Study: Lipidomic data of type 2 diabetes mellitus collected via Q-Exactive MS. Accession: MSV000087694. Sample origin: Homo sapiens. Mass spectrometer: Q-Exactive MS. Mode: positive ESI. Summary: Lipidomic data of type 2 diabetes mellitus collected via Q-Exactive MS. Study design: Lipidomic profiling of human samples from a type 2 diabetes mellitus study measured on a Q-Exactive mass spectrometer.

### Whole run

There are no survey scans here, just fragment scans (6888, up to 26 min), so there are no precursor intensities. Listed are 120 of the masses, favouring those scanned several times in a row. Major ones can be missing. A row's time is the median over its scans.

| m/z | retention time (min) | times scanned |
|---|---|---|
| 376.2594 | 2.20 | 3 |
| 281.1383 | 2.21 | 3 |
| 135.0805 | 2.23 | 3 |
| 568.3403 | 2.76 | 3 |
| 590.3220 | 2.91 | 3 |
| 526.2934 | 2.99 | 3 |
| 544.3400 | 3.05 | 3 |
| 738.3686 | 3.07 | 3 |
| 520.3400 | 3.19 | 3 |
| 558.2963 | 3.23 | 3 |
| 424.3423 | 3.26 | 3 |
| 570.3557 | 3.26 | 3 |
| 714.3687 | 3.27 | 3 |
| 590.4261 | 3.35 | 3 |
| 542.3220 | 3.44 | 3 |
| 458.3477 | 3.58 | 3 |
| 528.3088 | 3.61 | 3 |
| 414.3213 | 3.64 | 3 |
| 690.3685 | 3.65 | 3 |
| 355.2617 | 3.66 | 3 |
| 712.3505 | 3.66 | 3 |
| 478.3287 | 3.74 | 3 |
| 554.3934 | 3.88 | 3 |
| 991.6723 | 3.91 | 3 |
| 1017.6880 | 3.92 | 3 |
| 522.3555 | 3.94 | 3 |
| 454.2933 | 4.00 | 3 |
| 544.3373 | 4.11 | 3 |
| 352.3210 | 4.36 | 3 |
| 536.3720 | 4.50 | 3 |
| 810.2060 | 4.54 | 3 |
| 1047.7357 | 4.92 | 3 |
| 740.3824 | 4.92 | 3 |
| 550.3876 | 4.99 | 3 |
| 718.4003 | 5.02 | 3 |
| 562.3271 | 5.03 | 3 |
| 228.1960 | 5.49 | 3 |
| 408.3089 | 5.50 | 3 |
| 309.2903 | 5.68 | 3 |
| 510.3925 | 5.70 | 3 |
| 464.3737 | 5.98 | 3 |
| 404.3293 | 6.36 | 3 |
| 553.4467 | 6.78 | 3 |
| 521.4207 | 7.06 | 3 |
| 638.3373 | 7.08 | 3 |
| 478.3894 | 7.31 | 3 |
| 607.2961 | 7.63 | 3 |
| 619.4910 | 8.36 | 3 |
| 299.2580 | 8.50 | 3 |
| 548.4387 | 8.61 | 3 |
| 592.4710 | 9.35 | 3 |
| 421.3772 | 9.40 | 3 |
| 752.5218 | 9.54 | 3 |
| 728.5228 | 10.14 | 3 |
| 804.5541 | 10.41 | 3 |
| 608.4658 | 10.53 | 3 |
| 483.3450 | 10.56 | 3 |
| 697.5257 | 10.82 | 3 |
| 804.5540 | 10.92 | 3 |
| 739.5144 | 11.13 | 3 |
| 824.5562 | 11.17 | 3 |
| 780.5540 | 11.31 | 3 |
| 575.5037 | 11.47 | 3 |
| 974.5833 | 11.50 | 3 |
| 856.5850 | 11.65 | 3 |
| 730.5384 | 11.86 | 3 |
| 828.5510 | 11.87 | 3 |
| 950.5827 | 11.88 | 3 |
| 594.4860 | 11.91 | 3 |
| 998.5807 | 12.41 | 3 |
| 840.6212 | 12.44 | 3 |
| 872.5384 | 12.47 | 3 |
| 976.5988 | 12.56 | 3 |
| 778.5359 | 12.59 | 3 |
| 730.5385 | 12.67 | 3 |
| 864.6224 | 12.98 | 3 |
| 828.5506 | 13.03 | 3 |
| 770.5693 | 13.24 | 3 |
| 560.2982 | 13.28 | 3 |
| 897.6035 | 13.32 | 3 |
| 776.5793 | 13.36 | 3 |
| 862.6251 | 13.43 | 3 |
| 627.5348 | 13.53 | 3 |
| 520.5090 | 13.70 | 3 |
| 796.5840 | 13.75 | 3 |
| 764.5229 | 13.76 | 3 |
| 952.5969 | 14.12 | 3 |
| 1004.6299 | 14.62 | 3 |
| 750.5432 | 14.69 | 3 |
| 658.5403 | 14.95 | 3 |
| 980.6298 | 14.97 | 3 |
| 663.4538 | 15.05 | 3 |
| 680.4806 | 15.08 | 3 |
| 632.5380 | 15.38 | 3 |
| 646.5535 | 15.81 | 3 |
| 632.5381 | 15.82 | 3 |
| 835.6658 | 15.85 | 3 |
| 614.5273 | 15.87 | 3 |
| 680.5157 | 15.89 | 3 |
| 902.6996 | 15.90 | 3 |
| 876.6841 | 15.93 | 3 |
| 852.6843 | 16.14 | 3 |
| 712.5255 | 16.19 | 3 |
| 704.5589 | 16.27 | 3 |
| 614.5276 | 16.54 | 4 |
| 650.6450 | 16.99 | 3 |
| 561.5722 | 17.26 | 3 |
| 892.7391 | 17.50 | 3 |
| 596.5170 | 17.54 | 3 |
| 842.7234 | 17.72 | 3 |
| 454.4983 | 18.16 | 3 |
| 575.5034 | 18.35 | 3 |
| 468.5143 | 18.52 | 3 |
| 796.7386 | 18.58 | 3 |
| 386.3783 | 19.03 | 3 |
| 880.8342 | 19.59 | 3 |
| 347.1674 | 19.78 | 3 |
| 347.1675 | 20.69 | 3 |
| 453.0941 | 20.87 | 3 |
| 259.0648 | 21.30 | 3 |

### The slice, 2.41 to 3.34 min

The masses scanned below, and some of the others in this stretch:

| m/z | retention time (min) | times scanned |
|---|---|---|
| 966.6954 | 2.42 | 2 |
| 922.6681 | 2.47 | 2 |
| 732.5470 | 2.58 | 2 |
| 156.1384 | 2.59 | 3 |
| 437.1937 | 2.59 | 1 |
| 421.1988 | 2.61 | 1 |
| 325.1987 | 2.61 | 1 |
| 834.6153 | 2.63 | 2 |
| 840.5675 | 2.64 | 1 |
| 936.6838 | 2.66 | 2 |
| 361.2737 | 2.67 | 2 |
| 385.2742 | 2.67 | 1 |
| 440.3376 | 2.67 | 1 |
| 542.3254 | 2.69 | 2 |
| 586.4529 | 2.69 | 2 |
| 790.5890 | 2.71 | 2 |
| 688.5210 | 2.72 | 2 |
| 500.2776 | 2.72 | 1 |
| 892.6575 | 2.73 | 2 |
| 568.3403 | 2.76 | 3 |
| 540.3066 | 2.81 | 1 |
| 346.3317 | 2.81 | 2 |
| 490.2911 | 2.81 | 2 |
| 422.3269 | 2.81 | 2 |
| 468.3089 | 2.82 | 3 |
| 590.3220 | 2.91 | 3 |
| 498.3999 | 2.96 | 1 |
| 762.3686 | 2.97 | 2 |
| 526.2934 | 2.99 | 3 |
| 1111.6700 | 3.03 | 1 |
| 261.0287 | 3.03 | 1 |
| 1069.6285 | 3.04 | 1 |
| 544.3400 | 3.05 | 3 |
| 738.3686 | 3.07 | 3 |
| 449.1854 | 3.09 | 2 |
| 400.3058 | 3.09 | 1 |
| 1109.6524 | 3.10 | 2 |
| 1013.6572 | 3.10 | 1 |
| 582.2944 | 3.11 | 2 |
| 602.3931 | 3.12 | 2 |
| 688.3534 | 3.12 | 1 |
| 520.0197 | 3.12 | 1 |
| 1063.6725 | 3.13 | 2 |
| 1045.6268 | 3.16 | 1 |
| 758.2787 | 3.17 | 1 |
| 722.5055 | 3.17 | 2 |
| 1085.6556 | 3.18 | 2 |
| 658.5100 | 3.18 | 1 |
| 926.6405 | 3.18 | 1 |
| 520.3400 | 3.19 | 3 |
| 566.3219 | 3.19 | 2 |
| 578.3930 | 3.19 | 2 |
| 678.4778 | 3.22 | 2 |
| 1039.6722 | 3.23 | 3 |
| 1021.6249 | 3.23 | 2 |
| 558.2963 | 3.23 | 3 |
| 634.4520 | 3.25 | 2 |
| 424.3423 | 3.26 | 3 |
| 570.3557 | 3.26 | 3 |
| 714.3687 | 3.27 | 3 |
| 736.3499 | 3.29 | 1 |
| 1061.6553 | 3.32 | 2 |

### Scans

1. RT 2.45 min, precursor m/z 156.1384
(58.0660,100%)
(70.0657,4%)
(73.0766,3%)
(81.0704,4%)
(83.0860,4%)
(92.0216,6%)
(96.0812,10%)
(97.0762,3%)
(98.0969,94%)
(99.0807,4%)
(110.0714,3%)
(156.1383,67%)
Tentatively Triacetonamine, CC1(C)CC(=O)CC(C)(C)N1 (C9H17NO, [M+H]+). Estimated probability 0.66.
Chance of each structure for C9H17NO [M+H]+: Triacetonamine, CC1(C)CC(=O)CC(C)(C)N1 (0.66); not listed (0.34)
Annotated peaks: 58.0660 C3H8N+ (C6H10O lost); 81.0704 C6H9+ (C3H9NO lost); 96.0812 C6H10N+ (C3H8O lost); 98.0969 C6H12N+ (C3H6O lost); 99.0807 C6H11O+ (C3H7N lost); 156.1383 C9H18NO+ precursor

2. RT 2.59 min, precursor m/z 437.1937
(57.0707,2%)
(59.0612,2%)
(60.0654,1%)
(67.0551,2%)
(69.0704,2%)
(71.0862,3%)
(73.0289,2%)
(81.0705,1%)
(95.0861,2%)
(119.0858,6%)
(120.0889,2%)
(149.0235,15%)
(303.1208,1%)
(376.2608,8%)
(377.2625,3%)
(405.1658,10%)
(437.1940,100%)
Ion formula probably C24H30NaO6+. Estimated probability 0.70.
Annotated peaks: 57.0707 C4H9+; 67.0551 C5H7+; 69.0704 C5H9+; 71.0862 C5H11+; 73.0289 C3H5O2+; 81.0705 C6H9+; 95.0861 C7H11+; 119.0858 C9H11+; 149.0235 C8H5O3+; 303.1208 C15H20NaO5+ (C9H10O lost); 437.1940 C24H30NaO6+ precursor

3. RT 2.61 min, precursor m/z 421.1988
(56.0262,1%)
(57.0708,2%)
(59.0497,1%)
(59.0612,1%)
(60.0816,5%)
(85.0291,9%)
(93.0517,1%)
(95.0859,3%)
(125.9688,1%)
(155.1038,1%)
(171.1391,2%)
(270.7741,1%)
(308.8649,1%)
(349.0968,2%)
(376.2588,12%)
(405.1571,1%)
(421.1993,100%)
By mass alone: 171.1391 C10H19O2+, 95.0859 C7H11+, 85.0291 C4H5O2+, 59.0497 C3H7O+. Commonly read as 85.0291 (the acylcarnitine marker), though other structures fit.

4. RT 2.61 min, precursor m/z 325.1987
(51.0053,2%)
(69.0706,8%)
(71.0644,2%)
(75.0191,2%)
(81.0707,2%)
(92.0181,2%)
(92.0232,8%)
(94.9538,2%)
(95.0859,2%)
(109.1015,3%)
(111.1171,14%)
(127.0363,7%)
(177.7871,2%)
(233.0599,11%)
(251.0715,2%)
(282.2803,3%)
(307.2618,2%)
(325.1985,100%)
C16H30NaO5+; most likely C16H30O5 as [M+Na]+. No structure assigned. This ion alone may not settle the call. Estimated probability 0.89.
Annotated peaks: 69.0706 C5H9+; 81.0707 C6H9+; 95.0859 C7H11+; 109.1015 C8H13+; 111.1171 C8H15+; 127.0363 C4H8NaO3+ (C12H22O2 lost); 325.1985 C16H30NaO5+ precursor

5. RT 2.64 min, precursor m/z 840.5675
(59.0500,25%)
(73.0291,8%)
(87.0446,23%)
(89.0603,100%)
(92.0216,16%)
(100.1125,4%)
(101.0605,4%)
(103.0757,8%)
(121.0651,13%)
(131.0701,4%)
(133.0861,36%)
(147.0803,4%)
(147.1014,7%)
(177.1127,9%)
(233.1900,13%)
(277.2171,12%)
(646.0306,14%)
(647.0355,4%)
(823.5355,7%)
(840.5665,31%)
[M+NH4]+ of C42H78O15; a weak lead is Triton X-100.14, CC(C)(C)CC(C)(C)c1ccc(OCCOCCOCCOCCOCCOCCOCCOCCOCCOCCOCCOCCOCCOCCO)cc1 or something close to it. Estimated probability 0.50.
Chance of each structure for C42H78O15 [M+NH4]+: Triton X-100.14, CC(C)(C)CC(C)(C)c1ccc(OCCOCCOCCOCCOCCOCCOCCOCCOCCOCCOCCOCCOCCOCCO)cc1 (0.32); CCCCCCCCc1ccc(OCCOCCOCCOCCOCCOCCOCCOCCOCCOCCOCCOCCOCCOCCO)cc1 (0.27); not listed (0.41)
Annotated peaks: 59.0500 C3H7O+; 73.0291 C3H5O2+; 87.0446 C4H7O2+; 89.0603 C4H9O2+; 103.0757 C5H11O2+; 121.0651 C8H9O+; 133.0861 C6H13O3+; 147.1014 C7H15O3+; 177.1127 C8H17O4+; 233.1900 C16H25O+; 277.2171 C18H29O2+; 840.5665 C42H82NO15+ precursor

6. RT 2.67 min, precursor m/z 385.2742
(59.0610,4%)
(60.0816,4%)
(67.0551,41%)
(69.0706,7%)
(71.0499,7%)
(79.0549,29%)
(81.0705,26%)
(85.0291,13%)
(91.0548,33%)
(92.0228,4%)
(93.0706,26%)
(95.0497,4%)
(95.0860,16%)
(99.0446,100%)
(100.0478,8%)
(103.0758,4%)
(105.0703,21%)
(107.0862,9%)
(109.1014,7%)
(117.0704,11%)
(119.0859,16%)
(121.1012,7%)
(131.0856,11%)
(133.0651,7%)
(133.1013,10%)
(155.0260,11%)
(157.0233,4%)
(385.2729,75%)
By mass alone: 133.1013 C10H13+, 131.0856 C10H11+, 121.1012 C9H13+, 119.0859 C9H11+, 117.0704 C9H9+, 109.1014 C8H13+, 107.0862 C8H11+, 105.0703 C8H9+, 99.0446 C5H7O2+, 95.0860 C7H11+, 93.0706 C7H9+, 91.0548 C7H7+, 85.0291 C4H5O2+, 81.0705 C6H9+, 79.0549 C6H7+, 71.0499 C4H7O+, 69.0706 C5H9+. Commonly read as 91.0548 (benzyl or tropylium), though other structures fit.

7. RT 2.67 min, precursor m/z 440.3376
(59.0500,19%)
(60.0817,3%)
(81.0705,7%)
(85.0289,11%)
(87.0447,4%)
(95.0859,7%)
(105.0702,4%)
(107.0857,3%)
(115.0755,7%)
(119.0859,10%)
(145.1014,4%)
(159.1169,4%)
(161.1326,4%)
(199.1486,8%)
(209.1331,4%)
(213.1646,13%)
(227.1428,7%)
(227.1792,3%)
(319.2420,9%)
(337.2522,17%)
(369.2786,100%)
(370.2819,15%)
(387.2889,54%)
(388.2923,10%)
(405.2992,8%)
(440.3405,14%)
Ion formula C25H46NO5+; adduct and structure open.

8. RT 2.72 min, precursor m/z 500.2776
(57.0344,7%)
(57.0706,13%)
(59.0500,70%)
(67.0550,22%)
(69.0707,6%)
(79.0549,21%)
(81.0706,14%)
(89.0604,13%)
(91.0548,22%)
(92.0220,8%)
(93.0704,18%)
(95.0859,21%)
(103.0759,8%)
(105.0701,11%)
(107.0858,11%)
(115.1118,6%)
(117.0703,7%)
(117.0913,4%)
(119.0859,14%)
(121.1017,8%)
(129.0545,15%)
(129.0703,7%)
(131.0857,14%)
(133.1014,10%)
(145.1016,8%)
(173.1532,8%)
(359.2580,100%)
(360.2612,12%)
lysophosphatidylethanolamine; LPE 20:5; C25H42NO7P; [M+H]+.
Annotated peaks: 57.0344 C3H5O+; 57.0706 C4H9+; 59.0500 C3H7O+; 67.0550 C5H7+; 69.0707 C5H9+; 79.0549 C6H7+; 81.0706 C6H9+; 91.0548 C7H7+; 93.0704 C7H9+; 95.0859 C7H11+; 103.0759 C5H11O2+; 105.0701 C8H9+; 107.0858 C8H11+; 115.1118 C7H15O+; 117.0703 C9H9+; 119.0859 C9H11+; 121.1017 C9H13+; 129.0545 C6H9O3+; 129.0703 C10H9+; 131.0857 C10H11+; 133.1014 C10H13+; 145.1016 C11H13+

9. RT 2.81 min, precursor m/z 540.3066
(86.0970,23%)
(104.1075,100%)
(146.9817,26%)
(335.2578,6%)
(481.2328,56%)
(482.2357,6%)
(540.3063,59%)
C26H48NNaO7P+; most likely C26H48NO7P as [M+Na]+. No structure assigned. Estimated probability 0.99. Likely class: Glycerophospholipids.
Annotated peaks: 86.0970 C5H12N+; 104.1075 C5H14NO+; 146.9817 C2H5NaO4P+; 335.2578 C19H36NaO3+; 481.2328 C23H39NaO7P+ (C3H9N lost); 540.3063 C26H48NNaO7P+ precursor

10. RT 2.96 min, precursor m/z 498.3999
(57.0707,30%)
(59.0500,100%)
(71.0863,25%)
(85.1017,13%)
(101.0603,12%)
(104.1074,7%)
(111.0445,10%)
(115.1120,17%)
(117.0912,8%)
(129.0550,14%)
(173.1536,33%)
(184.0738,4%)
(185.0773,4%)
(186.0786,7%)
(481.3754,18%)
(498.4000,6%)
C25H56NO8+; most likely C25H52O8 as [M+NH4]+. No structure assigned. Estimated probability 0.83. Likely class: Organooxygen compounds.
Chance of each structure for C25H52O8 [M+NH4]+: CCCCOCC(C)OCC(C)OCC(C)OCC(C)OCC(C)OCC(C)OCC(C)O (0.38); CC(C)COC(C)COC(C)COC(C)COC(C)COC(C)COC(C)COC(C)CO (0.04); CCCCOC(C)COC(C)COC(C)COC(C)COC(C)COC(C)COC(C)CO (0.04); not listed (0.54)
Annotated peaks: 57.0707 C4H9+; 59.0500 C3H7O+; 71.0863 C5H11+; 85.1017 C6H13+; 101.0603 C5H9O2+; 111.0445 C6H7O2+; 115.1120 C7H15O+; 117.0912 C6H13O2+; 129.0550 C6H9O3+; 173.1536 C10H21O2+; 481.3754 C25H53O8+ (NH3 lost); 498.4000 C25H56NO8+ precursor

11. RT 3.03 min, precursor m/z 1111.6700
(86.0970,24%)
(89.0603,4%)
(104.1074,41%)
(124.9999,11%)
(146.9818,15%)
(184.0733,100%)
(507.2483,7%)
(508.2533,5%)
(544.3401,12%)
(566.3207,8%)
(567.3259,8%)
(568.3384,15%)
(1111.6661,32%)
By mass alone: 104.1074 C5H14NO+, 86.0970 C5H12N+. Commonly read as 104.1074 (choline), though other structures fit.

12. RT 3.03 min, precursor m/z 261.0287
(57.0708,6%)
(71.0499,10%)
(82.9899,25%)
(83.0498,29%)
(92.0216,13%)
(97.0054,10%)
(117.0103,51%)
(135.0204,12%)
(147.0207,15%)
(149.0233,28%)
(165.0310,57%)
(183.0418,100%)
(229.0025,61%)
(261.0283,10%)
Reads as calcium adduct ion (CaC8H13O7+). Estimated probability 0.67.

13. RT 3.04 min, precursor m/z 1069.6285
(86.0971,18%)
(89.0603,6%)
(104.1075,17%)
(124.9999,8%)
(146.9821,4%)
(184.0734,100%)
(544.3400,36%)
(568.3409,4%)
By mass alone: 104.1075 C5H14NO+, 89.0603 C4H9O2+, 86.0971 C5H12N+. Commonly read as 104.1075 (choline), though other structures fit.

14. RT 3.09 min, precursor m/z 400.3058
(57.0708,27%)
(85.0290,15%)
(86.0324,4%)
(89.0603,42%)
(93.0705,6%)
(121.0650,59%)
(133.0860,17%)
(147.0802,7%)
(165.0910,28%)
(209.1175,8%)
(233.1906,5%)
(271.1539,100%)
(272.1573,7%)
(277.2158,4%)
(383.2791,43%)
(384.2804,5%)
Ion formula C22H42NO5+; adduct and structure open. Estimated probability 1.00.
Annotated peaks: 57.0708 C4H9+; 85.0290 C4H5O2+; 93.0705 C7H9+; 121.0650 C8H9O+; 147.0802 C10H11O+; 165.0910 C10H13O2+; 209.1175 C12H17O3+

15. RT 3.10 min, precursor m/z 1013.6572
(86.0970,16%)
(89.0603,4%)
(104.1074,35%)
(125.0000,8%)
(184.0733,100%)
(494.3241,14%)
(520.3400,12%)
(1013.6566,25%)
By mass alone: 104.1074 C5H14NO+, 86.0970 C5H12N+. Commonly read as 104.1074 (choline), though other structures fit.

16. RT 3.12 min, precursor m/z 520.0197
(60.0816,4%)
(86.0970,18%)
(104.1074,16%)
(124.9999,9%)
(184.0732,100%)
Candidate ion formulas, none certain: C23H16Cl2NO9+ 0.08. By mass alone: 104.1074 C5H14NO+, 86.0970 C5H12N+. Commonly read as 104.1074 (choline), though other structures fit.

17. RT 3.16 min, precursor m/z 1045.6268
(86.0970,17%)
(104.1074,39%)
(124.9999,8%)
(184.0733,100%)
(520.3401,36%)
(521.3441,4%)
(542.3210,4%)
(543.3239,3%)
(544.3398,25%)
By mass alone: 104.1074 C5H14NO+, 86.0970 C5H12N+. Commonly read as 104.1074 (choline), though other structures fit.

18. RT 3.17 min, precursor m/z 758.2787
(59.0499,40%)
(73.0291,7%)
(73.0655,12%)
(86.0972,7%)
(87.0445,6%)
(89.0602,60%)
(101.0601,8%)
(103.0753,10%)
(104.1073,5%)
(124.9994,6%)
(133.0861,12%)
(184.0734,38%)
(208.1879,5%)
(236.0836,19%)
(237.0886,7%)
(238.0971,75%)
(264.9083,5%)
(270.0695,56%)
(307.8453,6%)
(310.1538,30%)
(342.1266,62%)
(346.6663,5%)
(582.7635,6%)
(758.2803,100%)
By mass alone: 133.0861 C6H13O3+, 104.1073 C5H14NO+, 103.0753 C5H11O2+, 101.0601 C5H9O2+, 89.0602 C4H9O2+, 87.0445 C4H7O2+, 86.0972 C5H12N+, 73.0655 C4H9O+, 73.0291 C3H5O2+, 59.0499 C3H7O+. Commonly read as 133.0861 (polyethylene glycol unit), 89.0602 (polyethylene glycol unit), though other structures fit.

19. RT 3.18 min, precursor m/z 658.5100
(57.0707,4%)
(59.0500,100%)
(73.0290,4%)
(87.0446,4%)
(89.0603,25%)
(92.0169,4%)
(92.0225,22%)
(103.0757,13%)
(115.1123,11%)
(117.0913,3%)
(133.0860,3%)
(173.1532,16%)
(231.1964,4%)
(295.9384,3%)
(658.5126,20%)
C33H72NO11+; most likely C33H68O11 as [M+NH4]+. No structure assigned. Estimated probability 0.73. Likely class: Organooxygen compounds.
Annotated peaks: 57.0707 C4H9+; 59.0500 C3H7O+; 73.0290 C3H5O2+; 89.0603 C4H9O2+; 103.0757 C5H11O2+; 115.1123 C7H15O+; 658.5126 C33H72NO11+ precursor

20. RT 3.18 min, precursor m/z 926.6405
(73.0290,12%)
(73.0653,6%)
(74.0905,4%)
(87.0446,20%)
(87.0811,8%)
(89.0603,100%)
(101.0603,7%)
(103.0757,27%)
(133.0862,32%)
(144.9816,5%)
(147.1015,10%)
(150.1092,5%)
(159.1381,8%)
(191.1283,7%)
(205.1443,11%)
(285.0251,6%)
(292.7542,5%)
By mass alone: 159.1381 C9H19O2+, 133.0862 C6H13O3+, 103.0757 C5H11O2+, 101.0603 C5H9O2+, 89.0603 C4H9O2+, 87.0811 C5H11O+, 87.0446 C4H7O2+, 73.0653 C4H9O+, 73.0290 C3H5O2+. Commonly read as 133.0862 (polyethylene glycol unit), 89.0603 (polyethylene glycol unit), though other structures fit.

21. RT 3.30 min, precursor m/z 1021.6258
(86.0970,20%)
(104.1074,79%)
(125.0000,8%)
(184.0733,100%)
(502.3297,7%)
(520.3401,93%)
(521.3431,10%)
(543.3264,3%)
By mass alone: 104.1074 C5H14NO+, 86.0970 C5H12N+. Commonly read as 104.1074 (choline), though other structures fit.

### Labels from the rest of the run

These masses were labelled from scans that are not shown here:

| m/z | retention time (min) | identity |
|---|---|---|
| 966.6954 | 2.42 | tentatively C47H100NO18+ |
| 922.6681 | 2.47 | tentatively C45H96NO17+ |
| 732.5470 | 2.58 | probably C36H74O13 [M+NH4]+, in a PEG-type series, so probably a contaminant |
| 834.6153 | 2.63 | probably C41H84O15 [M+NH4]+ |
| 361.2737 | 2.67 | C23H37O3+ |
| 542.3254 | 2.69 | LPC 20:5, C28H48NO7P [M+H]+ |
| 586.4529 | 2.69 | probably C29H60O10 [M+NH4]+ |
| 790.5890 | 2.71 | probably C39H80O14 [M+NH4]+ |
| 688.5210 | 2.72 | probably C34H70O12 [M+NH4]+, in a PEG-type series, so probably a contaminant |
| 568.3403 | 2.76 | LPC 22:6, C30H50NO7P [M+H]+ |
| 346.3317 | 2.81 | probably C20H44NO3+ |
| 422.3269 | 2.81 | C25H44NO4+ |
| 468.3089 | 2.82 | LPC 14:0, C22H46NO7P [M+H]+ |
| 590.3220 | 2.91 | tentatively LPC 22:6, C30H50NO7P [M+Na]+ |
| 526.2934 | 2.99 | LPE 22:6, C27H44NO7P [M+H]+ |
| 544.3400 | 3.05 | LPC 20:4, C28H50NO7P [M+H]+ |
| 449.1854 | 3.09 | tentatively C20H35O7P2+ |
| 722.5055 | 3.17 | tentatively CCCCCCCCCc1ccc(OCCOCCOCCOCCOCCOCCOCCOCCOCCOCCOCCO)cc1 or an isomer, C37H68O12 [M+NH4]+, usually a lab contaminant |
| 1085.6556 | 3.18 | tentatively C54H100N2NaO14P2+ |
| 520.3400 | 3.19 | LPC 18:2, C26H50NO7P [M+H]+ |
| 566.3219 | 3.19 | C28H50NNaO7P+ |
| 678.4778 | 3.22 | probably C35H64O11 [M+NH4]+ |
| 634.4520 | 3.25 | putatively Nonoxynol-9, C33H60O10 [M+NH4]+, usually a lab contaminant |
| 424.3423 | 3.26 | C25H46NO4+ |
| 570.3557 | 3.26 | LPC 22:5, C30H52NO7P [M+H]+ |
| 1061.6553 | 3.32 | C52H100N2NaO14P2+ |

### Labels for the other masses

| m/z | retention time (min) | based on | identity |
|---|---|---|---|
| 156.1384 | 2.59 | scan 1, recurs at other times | tentatively Triacetonamine, C9H17NO [M+H]+, usually a lab contaminant (perhaps background, or a peak's tail) |
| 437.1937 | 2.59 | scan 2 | tentatively C24H30NaO6+ |
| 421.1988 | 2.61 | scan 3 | no label |
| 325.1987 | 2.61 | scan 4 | probably C16H30O5 [M+Na]+ |
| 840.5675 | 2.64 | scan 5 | tentatively Triton X-100.14 or an isomer, C42H78O15 [M+NH4]+, usually a lab contaminant |
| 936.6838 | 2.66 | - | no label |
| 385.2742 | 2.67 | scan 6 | no label |
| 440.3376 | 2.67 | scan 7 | probably C25H46NO5+ |
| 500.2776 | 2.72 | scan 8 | LPE 20:5, C25H42NO7P [M+H]+ |
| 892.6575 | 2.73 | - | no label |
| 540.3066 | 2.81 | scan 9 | probably C26H48NO7P [M+Na]+ |
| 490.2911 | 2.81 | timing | probably [M+Na]+ of the molecule that gives 468.3089 (LPC 14:0) |
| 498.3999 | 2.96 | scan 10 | probably C25H52O8 [M+NH4]+ |
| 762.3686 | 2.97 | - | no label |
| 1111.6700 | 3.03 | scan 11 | no label |
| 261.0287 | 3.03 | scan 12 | probably a calcium adduct ion |
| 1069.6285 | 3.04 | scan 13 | no label |
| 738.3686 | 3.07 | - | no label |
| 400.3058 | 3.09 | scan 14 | C22H42NO5+, in a PEG-type series, so probably a contaminant |
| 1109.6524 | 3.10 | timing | probably [2M+Na]+ of the molecule that gives 544.3400 (LPC 20:4) |
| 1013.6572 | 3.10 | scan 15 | no label |
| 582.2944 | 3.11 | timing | probably [M+K]+ of the molecule that gives 544.3400 (LPC 20:4) |
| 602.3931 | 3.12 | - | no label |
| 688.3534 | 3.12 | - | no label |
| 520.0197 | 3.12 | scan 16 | no label |
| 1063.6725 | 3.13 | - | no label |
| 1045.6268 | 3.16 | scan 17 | no label |
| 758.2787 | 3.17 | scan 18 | no label |
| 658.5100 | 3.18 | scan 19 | probably C33H68O11 [M+NH4]+ |
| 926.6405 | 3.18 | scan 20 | no label |
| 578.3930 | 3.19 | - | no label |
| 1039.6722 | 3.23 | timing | probably [2M+H]+ of the molecule that gives 520.3400 (LPC 18:2) |
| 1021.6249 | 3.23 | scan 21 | no label |
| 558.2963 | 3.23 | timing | probably [M+K]+ of the molecule that gives 520.3400 (LPC 18:2) |
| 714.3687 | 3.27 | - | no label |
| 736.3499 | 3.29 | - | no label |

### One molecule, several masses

- At 2.82 min, 2 masses probably come from one molecule, LPC 14:0 (C22H46NO7P): 468.3089 [M+H]+ and 490.2911 [M+Na]+.
- At 3.05 min, 3 masses probably come from one molecule, LPC 20:4 (C28H50NO7P): 544.3400 [M+H]+, 582.2944 [M+K]+ and 1109.6524 [2M+Na]+.
- At 3.19 min, 3 masses probably come from one molecule, LPC 18:2 (C26H50NO7P): 520.3400 [M+H]+, 558.2963 [M+K]+ and 1039.6722 [2M+H]+.